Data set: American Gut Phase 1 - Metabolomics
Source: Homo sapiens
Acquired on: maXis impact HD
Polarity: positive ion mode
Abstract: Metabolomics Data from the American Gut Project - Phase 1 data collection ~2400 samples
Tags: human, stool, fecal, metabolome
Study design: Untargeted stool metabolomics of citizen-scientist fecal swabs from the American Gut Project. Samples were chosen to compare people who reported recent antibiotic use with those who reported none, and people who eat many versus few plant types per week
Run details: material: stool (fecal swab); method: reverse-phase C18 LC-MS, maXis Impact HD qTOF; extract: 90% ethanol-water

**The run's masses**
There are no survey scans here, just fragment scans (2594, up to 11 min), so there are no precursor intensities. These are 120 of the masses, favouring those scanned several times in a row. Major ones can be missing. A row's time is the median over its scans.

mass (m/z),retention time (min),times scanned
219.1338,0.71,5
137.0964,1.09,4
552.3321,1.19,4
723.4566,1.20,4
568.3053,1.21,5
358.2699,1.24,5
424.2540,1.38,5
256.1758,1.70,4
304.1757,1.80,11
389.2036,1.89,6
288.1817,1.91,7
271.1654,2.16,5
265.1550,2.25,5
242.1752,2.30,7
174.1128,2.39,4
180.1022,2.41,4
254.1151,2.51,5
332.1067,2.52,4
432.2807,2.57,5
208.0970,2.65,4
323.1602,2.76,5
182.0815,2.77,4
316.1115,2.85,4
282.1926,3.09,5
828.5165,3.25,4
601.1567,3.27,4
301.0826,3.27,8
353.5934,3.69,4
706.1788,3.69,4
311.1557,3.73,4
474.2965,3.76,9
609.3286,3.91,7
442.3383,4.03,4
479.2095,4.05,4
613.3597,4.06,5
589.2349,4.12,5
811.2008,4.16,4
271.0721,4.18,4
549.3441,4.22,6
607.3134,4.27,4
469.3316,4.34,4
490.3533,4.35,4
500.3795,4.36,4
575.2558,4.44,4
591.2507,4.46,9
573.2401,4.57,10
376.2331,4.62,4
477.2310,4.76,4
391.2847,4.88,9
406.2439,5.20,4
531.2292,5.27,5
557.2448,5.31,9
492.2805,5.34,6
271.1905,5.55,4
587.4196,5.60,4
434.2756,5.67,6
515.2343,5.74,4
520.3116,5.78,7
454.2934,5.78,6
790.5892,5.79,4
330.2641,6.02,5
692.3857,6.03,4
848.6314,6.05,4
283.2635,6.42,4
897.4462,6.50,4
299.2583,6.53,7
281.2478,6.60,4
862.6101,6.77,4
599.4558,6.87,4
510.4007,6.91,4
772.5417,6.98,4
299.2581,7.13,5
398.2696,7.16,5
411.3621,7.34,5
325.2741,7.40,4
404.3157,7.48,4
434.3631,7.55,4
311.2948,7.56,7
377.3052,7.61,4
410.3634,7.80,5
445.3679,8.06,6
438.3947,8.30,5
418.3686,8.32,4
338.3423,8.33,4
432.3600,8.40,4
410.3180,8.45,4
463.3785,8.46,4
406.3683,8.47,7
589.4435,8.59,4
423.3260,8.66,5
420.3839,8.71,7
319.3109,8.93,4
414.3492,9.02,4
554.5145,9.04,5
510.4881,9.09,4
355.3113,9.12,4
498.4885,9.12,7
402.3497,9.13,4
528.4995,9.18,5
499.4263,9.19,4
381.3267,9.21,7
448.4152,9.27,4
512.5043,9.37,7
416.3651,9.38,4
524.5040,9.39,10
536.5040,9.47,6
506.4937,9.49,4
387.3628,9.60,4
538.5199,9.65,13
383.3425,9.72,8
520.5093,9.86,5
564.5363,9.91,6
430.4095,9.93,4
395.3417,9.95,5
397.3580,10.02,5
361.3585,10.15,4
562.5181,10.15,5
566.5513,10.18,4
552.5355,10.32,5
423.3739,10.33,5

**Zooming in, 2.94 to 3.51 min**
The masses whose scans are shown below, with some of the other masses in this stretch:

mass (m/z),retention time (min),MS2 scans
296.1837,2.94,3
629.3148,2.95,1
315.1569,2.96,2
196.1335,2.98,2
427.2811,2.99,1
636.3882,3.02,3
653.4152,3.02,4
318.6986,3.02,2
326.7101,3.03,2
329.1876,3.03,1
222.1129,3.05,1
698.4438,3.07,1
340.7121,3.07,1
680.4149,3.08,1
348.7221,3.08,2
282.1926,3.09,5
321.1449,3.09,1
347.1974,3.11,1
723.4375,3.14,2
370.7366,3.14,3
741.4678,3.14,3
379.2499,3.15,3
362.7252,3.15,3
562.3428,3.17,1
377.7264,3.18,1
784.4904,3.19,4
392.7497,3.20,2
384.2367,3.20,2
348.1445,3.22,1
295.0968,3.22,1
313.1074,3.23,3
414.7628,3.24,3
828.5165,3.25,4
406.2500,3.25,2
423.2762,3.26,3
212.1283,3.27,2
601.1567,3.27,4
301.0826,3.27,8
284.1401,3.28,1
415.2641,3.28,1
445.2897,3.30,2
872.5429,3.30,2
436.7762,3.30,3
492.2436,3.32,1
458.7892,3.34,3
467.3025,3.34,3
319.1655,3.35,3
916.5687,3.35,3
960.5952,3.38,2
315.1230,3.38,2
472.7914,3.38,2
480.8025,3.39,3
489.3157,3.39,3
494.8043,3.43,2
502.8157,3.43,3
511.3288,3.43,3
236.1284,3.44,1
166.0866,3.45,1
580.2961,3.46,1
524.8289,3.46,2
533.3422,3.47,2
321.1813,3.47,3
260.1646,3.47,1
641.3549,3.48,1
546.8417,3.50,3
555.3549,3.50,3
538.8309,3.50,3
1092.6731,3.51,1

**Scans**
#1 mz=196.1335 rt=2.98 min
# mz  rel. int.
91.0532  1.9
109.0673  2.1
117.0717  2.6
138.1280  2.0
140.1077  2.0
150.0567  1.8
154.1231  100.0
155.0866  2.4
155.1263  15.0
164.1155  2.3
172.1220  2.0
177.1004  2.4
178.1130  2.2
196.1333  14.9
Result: The ion is C11H18NO2+. Estimated probability 0.97.
Peaks: 196.1333 C11H18NO2+ (precursor) | 154.1231 C9H16NO+ (loss of C2H2O)

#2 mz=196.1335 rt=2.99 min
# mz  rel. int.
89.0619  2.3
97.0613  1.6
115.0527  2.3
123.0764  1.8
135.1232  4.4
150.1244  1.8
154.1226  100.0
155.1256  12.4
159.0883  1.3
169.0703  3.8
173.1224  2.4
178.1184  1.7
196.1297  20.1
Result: The ion is C11H18NO2+. This scan alone may not settle the call. Estimated probability 0.95.
Peaks: 154.1226 C9H16NO+ (loss of C2H2O)

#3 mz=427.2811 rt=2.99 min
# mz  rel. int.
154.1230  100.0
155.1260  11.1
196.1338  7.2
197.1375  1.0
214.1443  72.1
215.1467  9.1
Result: The ion is C22H39N2O6+. Estimated probability 0.99.
Peaks: 214.1443 C11H20NO3+ | 196.1338 C11H18NO2+ | 154.1230 C9H16NO+

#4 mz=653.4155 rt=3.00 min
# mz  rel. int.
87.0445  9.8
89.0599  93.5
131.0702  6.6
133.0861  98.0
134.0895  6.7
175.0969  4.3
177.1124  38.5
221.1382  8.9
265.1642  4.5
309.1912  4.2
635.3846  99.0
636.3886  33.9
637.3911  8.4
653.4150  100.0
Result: Small ions: 133.0861 C6H13O3+, 131.0702 C6H11O3+, 89.0599 C4H9O2+, 87.0445 C4H7O2+. Possible markers: 133.0861 (polyethylene glycol unit), 89.0599 (polyethylene glycol unit).

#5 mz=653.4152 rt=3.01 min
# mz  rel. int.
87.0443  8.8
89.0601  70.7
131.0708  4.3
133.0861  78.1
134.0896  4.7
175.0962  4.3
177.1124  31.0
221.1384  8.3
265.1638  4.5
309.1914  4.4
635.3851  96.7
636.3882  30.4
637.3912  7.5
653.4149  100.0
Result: Small ions: 133.0861 C6H13O3+, 89.0601 C4H9O2+, 87.0443 C4H7O2+. Possible markers: 133.0861 (polyethylene glycol unit), 89.0601 (polyethylene glycol unit).

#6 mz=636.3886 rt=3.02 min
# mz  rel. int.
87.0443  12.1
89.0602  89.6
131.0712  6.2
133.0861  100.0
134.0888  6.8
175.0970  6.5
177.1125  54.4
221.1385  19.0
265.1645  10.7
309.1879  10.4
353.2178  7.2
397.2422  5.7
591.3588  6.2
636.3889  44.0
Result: Small ions: 133.0861 C6H13O3+, 89.0602 C4H9O2+, 87.0443 C4H7O2+. Possible markers: 133.0861 (polyethylene glycol unit), 89.0602 (polyethylene glycol unit).

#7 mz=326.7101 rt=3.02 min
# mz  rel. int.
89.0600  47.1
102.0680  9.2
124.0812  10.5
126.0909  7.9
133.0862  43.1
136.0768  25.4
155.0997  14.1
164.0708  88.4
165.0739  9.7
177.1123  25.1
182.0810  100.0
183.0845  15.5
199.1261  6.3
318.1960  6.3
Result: Small ions: 89.0600 C4H9O2+. Possible markers: 89.0600 (polyethylene glycol unit).

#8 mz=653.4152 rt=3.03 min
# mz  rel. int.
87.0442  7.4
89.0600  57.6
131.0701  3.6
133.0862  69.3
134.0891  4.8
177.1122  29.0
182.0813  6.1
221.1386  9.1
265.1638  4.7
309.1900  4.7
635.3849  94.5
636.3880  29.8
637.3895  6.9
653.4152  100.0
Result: Small ions: 133.0862 C6H13O3+, 89.0600 C4H9O2+, 87.0442 C4H7O2+. Possible markers: 133.0862 (polyethylene glycol unit), 89.0600 (polyethylene glycol unit).

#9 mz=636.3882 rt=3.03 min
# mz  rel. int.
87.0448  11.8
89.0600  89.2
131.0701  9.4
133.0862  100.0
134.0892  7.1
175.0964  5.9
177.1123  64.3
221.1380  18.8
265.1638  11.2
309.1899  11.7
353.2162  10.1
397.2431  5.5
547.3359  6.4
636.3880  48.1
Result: Small ions: 133.0862 C6H13O3+, 131.0701 C6H11O3+, 89.0600 C4H9O2+. Possible markers: 133.0862 (polyethylene glycol unit), 89.0600 (polyethylene glycol unit).

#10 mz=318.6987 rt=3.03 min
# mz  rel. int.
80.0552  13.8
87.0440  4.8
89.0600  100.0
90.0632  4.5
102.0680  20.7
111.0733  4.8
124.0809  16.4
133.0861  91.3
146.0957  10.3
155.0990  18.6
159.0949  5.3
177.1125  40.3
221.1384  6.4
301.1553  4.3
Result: Small ions: 89.0600 C4H9O2+. Possible markers: 89.0600 (polyethylene glycol unit).

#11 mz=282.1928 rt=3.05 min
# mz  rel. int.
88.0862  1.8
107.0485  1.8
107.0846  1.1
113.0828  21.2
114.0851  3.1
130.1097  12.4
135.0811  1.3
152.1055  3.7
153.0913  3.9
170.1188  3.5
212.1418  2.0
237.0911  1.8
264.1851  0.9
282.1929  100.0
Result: Tentative formulas, best first: C13H24N5O2+ 0.69. The first would be C13H23N5O2 as [M+H]+. If C13H24N5O2+: assigned ions: 170.1188 C9H16NO2+, 153.0913 C9H13O2+, 135.0811 C9H11O+, 113.0828 C4H9N4+, 107.0485 C7H7O+, 88.0862 C3H10N3+.

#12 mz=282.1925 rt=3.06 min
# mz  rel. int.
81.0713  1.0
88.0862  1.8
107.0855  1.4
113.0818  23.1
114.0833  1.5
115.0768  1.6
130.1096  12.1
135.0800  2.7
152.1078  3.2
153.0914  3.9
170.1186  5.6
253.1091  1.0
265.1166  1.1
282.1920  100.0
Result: Small ions: 113.0818 C4H9N4+, 107.0855 C8H11+.

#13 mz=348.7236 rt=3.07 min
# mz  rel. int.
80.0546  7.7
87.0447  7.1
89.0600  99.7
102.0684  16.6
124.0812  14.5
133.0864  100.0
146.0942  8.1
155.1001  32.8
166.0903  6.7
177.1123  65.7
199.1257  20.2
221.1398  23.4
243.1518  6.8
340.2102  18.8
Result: Small ions: 133.0864 C6H13O3+, 89.0600 C4H9O2+, 87.0447 C4H7O2+. Possible markers: 133.0864 (polyethylene glycol unit), 89.0600 (polyethylene glycol unit).

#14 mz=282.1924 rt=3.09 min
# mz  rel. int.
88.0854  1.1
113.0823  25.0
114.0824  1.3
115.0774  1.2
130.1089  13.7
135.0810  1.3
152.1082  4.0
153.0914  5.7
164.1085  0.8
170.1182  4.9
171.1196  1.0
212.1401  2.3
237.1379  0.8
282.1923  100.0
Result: Small ions: 113.0823 C4H9N4+. Tentative formulas, best first: C13H24N5O2+ 0.39.

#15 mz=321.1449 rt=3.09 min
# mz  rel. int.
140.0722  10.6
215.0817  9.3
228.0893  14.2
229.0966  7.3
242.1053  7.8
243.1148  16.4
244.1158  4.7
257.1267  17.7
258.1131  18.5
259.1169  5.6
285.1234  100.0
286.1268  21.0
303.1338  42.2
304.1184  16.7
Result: C16H21N2O5+; most likely C16H20N2O5 as [M+H]+. No structure assigned. Estimated probability 0.87.
Peaks: 304.1184 C16H18NO5+ (loss of NH3) | 303.1338 C16H19N2O4+ (loss of H2O) | 285.1234 C16H17N2O3+ (loss of 2 H2O) | 258.1131 C15H16NO3+ (loss of CH5NO2) | 257.1267 C12H19NO5+• | 229.0966 C13H13N2O2+ (loss of C3H8O3) | 228.0893 C13H12N2O2+• | 215.0817 C12H11N2O2+

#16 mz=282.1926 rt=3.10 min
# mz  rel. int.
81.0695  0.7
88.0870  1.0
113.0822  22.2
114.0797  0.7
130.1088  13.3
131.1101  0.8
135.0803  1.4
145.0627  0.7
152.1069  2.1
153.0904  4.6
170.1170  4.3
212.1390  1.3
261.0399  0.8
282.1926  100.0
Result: Tentative formulas, best first: C13H24N5O2+ 0.68. The first would be C13H23N5O2 as [M+H]+. If C13H24N5O2+: fragment formulas: 212.1390 C10H18N3O2+, 170.1170 C9H16NO2+, 153.0904 C9H13O2+, 152.1069 C9H14NO+, 135.0803 C9H11O+, 113.0822 C4H9N4+, 88.0870 C3H10N3+.

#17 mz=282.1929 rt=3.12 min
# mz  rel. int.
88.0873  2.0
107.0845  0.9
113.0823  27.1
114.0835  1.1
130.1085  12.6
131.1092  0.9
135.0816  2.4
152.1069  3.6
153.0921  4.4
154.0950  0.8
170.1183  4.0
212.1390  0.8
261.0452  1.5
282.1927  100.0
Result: Small ions: 113.0823 C4H9N4+, 88.0873 C3H10N3+. Tentative formulas, best first: C13H24N5O2+ 0.18.

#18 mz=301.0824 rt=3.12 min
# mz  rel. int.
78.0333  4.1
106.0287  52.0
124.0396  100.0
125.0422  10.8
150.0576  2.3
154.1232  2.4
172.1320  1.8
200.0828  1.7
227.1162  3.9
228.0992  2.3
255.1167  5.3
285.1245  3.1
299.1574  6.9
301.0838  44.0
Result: Small ions: 124.0396 C6H6NO2+. Tentative formulas, best first: C15H13N2O5+ 0.49.

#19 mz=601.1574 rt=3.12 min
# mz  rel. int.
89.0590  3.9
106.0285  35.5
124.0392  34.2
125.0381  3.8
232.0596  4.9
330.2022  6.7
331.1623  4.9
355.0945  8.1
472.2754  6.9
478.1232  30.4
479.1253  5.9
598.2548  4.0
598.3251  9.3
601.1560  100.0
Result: Tentatively Nicofuranose, O=C(OCC1OC(O)(COC(=O)c2cccnc2)C(OC(=O)c2cccnc2)C1OC(=O)c1cccnc1)c1cccnc1 or a related isomer (C30H24N4O10, [M+H]+). Estimated probability 0.58.
Peaks: 601.1560 C30H25N4O10+ (precursor) | 355.0945 C21H13N3O3+• | 232.0596 C10H8N4O3+• | 124.0392 C6H6NO2+ | 106.0285 C6H4NO+ | 89.0590 C4H9O2+

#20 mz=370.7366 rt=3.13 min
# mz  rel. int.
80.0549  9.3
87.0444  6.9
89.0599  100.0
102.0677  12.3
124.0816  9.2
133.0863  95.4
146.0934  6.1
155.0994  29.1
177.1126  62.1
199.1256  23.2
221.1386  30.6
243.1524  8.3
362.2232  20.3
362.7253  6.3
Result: Small ions: 133.0863 C6H13O3+, 89.0599 C4H9O2+, 87.0444 C4H7O2+. Possible markers: 133.0863 (polyethylene glycol unit), 89.0599 (polyethylene glycol unit).

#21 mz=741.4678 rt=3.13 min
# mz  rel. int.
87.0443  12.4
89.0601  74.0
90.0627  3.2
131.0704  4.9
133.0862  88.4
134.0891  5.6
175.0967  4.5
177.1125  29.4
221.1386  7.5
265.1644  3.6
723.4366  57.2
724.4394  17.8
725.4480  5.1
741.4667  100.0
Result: Small ions: 133.0862 C6H13O3+, 131.0704 C6H11O3+, 89.0601 C4H9O2+, 87.0443 C4H7O2+. Possible markers: 133.0862 (polyethylene glycol unit), 89.0601 (polyethylene glycol unit). Tentative formulas, best first: C34H69N4O11S+ 0.11.

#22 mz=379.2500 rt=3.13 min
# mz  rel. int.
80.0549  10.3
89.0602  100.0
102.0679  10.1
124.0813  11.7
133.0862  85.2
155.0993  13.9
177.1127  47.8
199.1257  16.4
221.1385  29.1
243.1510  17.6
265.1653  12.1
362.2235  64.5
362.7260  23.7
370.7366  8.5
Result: Precursor loses NH3 to 362.2235. Small ions: 133.0862 C6H13O3+, 89.0602 C4H9O2+. Possible markers: 133.0862 (polyethylene glycol unit), 89.0602 (polyethylene glycol unit).

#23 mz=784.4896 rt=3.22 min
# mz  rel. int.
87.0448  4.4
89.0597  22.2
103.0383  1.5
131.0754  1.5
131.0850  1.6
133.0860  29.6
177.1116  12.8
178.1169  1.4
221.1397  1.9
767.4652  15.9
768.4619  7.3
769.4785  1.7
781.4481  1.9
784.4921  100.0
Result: The ion is C34H74NO18+. Estimated probability 0.93. Class: Organooxygen compounds.
Peaks: 784.4921 C34H74NO18+ (precursor) | 768.4619 C33H70NO18+ (loss of CH4) | 767.4652 C34H71O18+ (loss of NH3) | 177.1116 C8H17O4+ | 133.0860 C6H13O3+ | 131.0850 C10H11+ | 103.0383 C4H7O3+ | 89.0597 C4H9O2+ | 87.0448 C4H7O2+

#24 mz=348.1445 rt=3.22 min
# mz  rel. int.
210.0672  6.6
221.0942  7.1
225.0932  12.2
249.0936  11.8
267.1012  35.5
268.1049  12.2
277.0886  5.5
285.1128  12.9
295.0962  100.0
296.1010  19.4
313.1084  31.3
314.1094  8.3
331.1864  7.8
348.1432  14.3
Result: C18H22NO6+; most likely C18H18O6 as [M+NH4]+. No structure assigned. Estimated probability 0.94.
Chance of each structure for C18H18O6 [M+NH4]+: 9% O=C(O)CCc1ccc(O)c(-c2cc(CCC(=O)O)ccc2O)c1 | 4% 2,2-bis(3-hydroxyphenyl)hexanedioic acid, O=C(O)CCCC(C(=O)O)(c1cccc(O)c1)c1cccc(O)c1 | 3% O=C(O)CCc1cccc(O)c1-c1c(O)cccc1CCC(=O)O (in silico) | 84% none of these
Peaks: 348.1432 C18H22NO6+ (precursor) | 313.1084 C18H17O5+ (loss of H2O + NH3) | 295.0962 C18H15O4+ (loss of 2 H2O + NH3) | 285.1128 C17H17O4+ (loss of CH5NO2) | 267.1012 C17H15O3+

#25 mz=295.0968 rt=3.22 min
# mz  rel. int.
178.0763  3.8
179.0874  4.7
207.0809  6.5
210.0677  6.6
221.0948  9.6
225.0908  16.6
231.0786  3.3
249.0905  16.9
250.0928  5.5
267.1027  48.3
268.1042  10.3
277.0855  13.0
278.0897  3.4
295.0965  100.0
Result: Appears at about the same time as scan 24, and together they fit one molecule, C18H18O6, as [M+NH4]+ there and [M+H-2H2O]+ here. So this ion is probably C18H15O4+.
Peaks: 295.0965 C18H15O4+ (precursor) | 277.0855 C18H13O3+ (loss of H2O) | 267.1027 C17H15O3+ (loss of CO) | 249.0905 C17H13O2+ (loss of CH2O2) | 225.0908 C15H13O2+ (loss of C3H2O2) | 210.0677 C14H10O2+• | 207.0809 C15H11O+ (loss of C3H4O3)

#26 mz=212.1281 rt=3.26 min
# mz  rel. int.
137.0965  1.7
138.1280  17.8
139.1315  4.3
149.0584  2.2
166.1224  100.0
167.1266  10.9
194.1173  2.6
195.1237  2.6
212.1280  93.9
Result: C11H18NO3+; most likely C11H17NO3 as [M+H]+. No structure assigned. Estimated probability 0.99.
Peaks: 212.1280 C11H18NO3+ (precursor) | 166.1224 C10H16NO+ (loss of CH2O2) | 138.1280 C9H16N+ (loss of C2H2O3)

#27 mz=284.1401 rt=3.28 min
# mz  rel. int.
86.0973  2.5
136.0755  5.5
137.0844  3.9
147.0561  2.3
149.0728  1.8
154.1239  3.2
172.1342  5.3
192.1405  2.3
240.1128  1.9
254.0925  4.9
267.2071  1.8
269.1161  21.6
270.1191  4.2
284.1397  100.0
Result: C16H18N3O2+; most likely C16H17N3O2 as [M+H]+. No structure assigned. Estimated probability 0.86.
Chance of each structure for C16H17N3O2 [M+H]+: 36% COc1ccc(N(C)c2nc(C)nc3oc(C)cc23)cc1 | 14% COc1ccc2nc(Cc3[nH]cc(C)c(=O)c3C)[nH]c2c1 | 4% COc1ccc2c(c1)N1C=C3C(C)C(=O)C(C)=CN3C1N2 | 3% COc1ccc2nc(-n3cc(C)c(=O)c(C)c3C)[nH]c2c1 | 43% none of these
Peaks: 284.1397 C16H18N3O2+ (precursor) | 269.1161 C15H15N3O2+• | 254.0925 C14H12N3O2+ (loss of C2H6) | 240.1128 C14H14N3O+ (loss of C2H4O) | 147.0561 C8H7N2O+ | 137.0844 C8H11NO+• | 136.0755 C8H10NO+ | 86.0973 C5H12N+

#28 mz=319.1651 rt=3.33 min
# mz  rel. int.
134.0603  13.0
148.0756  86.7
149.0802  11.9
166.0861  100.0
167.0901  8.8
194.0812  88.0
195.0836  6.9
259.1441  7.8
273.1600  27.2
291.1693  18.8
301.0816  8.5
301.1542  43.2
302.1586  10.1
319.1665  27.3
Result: C17H23N2O4+; most likely C17H22N2O4 as [M+H]+. No structure assigned. Estimated probability 0.96.
Peaks: 319.1665 C17H23N2O4+ (precursor) | 301.1542 C17H21N2O3+ (loss of H2O) | 273.1600 C16H21N2O2+ (loss of CH2O2) | 259.1441 C15H19N2O2+ (loss of C2H4O2) | 194.0812 C10H12NO3+ | 166.0861 C9H12NO2+ | 148.0756 C9H10NO+ | 134.0603 C8H8NO+

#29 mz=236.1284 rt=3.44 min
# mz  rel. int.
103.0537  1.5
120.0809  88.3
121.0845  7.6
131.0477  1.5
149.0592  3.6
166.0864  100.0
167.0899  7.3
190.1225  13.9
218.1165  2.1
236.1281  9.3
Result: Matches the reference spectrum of Phe-C4:0. Formula C13H17NO3, ion [M+H]+, structure c1cccc(CC(NC(=O)CCC)C(=O)O)c1.
Peaks: 236.1281 C13H18NO3+ (precursor) | 190.1225 C12H16NO+ (loss of CH2O2) | 166.0864 C9H12NO2+ from *NC(Cc1ccccc1)C(=O)O | 149.0592 C9H9O2+ from *C(Cc1ccccc1)C(=O)O | 120.0809 C8H10N+ phenylalanine immonium | 103.0537 C8H7+

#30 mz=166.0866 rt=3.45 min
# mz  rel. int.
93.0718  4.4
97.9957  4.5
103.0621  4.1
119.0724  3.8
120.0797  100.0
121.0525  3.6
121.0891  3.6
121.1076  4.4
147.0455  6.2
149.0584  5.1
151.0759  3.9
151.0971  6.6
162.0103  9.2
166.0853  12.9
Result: The ion is C9H12NO2+. This scan alone may not settle the call.

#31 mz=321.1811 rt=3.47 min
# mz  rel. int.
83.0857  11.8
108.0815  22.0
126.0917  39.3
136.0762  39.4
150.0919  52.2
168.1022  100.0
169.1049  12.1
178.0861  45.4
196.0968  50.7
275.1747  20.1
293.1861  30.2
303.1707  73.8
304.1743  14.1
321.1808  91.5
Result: The ion is C17H25N2O4+. Estimated probability 1.00.
Peaks: 321.1808 C17H25N2O4+ (precursor) | 303.1707 C17H23N2O3+ (loss of H2O) | 293.1861 C16H25N2O3+ (loss of CO) | 196.0968 C10H14NO3+ | 178.0861 C10H12NO2+ | 168.1022 C9H14NO2+ | 150.0919 C9H12NO+ | 136.0762 C8H10NO+ | 126.0917 C7H12NO+ | 108.0815 C7H10N+ | 83.0857 C6H11+

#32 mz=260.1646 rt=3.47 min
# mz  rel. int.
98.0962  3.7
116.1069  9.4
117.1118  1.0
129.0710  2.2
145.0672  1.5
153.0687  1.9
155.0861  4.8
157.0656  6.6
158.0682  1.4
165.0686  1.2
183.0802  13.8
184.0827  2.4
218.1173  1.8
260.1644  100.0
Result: C16H22NO2+; most likely C16H21NO2 as [M+H]+. No structure assigned. Estimated probability 1.00.
Peaks: 260.1644 C16H22NO2+ (precursor) | 218.1173 C13H16NO2+ (loss of C3H6) | 183.0802 C13H11O+ | 157.0656 C11H9O+ | 155.0861 C12H11+ | 129.0710 C10H9+ | 116.1069 C6H14NO+ | 98.0962 C6H12N+

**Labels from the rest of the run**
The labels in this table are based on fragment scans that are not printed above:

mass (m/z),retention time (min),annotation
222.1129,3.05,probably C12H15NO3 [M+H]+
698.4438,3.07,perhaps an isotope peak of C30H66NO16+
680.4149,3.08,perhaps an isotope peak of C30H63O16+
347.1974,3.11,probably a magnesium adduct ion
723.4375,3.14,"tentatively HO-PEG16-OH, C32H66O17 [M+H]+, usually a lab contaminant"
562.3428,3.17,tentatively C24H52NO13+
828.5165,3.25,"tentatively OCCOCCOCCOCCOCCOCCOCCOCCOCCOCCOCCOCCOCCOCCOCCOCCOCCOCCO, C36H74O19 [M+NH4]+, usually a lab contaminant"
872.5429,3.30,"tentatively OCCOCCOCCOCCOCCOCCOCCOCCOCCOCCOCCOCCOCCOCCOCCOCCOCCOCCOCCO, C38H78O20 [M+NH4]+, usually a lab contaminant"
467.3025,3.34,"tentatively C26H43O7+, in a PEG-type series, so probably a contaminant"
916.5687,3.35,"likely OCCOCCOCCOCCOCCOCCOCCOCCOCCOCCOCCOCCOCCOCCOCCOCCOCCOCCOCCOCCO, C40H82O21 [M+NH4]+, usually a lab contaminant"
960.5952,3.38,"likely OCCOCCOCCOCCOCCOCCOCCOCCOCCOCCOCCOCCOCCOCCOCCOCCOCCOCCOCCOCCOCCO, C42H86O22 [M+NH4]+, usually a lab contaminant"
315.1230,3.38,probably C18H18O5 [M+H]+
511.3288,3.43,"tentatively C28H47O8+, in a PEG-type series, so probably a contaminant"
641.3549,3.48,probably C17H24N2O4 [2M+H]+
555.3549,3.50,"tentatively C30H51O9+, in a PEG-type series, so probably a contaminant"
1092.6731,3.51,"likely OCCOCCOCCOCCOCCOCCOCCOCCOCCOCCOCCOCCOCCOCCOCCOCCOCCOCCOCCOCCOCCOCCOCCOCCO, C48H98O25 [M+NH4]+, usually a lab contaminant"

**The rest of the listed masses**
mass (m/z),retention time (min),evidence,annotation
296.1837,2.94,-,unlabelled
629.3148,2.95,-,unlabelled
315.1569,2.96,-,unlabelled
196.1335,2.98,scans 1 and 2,C11H18NO2+
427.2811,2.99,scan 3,C22H39N2O6+
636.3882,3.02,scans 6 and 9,unlabelled
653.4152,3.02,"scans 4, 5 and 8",unlabelled
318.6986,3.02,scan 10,unlabelled
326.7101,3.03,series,"probably a PEG-type polymer or detergent, one of a series with steps of C2H4O"
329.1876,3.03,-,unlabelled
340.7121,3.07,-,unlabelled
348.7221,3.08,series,"probably a PEG-type polymer or detergent, one of a series with steps of C2H4O"
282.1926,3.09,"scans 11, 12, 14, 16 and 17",unlabelled
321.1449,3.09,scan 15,probably C16H20N2O5 [M+H]+
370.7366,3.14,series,"probably a PEG-type polymer or detergent, one of a series with steps of C2H4O"
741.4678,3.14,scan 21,unlabelled
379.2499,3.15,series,"probably a PEG-type polymer or detergent, one of a series with steps of C2H4O"
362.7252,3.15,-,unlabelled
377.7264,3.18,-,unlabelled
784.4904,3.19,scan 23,"C34H74NO18+, in a PEG-type series, so probably a contaminant"
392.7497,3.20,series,"probably a PEG-type polymer or detergent, one of a series with steps of C2H4O"
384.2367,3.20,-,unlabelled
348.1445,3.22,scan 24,probably C18H18O6 [M+NH4]+
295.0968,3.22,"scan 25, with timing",probably [M+H-2H2O]+ of the molecule that gives 348.1445 (C18H18O6)
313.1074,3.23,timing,probably [M+H-H2O]+ of the molecule that gives 348.1445 (C18H18O6)
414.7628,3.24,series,"probably a PEG-type polymer or detergent, one of a series with steps of C2H4O"
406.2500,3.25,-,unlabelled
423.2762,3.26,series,"probably a PEG-type polymer or detergent, one of a series with steps of C2H4O"
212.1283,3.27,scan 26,probably C11H17NO3 [M+H]+
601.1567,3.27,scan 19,"tentatively Nicofuranose or an isomer, C30H24N4O10 [M+H]+"
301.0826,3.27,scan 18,unlabelled
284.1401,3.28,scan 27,probably C16H17N3O2 [M+H]+
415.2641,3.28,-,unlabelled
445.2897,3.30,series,"probably a PEG-type polymer or detergent, one of a series with steps of C2H4O"
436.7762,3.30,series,"probably a PEG-type polymer or detergent, one of a series with steps of C2H4O"
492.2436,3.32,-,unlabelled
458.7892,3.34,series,"probably a PEG-type polymer or detergent, one of a series with steps of C2H4O"
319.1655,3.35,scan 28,probably C17H22N2O4 [M+H]+
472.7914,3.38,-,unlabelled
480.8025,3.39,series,"probably a PEG-type polymer or detergent, one of a series with steps of C2H4O"
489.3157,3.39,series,"probably a PEG-type polymer or detergent, one of a series with steps of C2H4O"
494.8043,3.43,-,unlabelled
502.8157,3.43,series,"probably a PEG-type polymer or detergent, one of a series with steps of C2H4O"
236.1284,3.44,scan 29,"putatively Phe-C4:0, C13H17NO3 [M+H]+"
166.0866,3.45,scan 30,probably C9H12NO2+
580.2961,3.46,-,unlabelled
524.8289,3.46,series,"probably a PEG-type polymer or detergent, one of a series with steps of C2H4O"
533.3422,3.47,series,"probably a PEG-type polymer or detergent, one of a series with steps of C2H4O"
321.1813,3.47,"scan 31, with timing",probably [M+H]+ of the molecule that gives 641.3549 (C17H24N2O4)
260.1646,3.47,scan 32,probably C16H21NO2 [M+H]+
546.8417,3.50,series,"probably a PEG-type polymer or detergent, one of a series with steps of C2H4O"
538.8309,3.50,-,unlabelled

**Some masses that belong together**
- At 3.22 min, 3 masses probably come from one molecule, C18H18O6: 348.1445 [M+NH4]+, 313.1074 [M+H-H2O]+ and 295.0968 [M+H-2H2O]+.
- At 3.48 min, 2 masses probably come from one molecule, C17H24N2O4: 641.3549 [2M+H]+ and 321.1813 [M+H]+.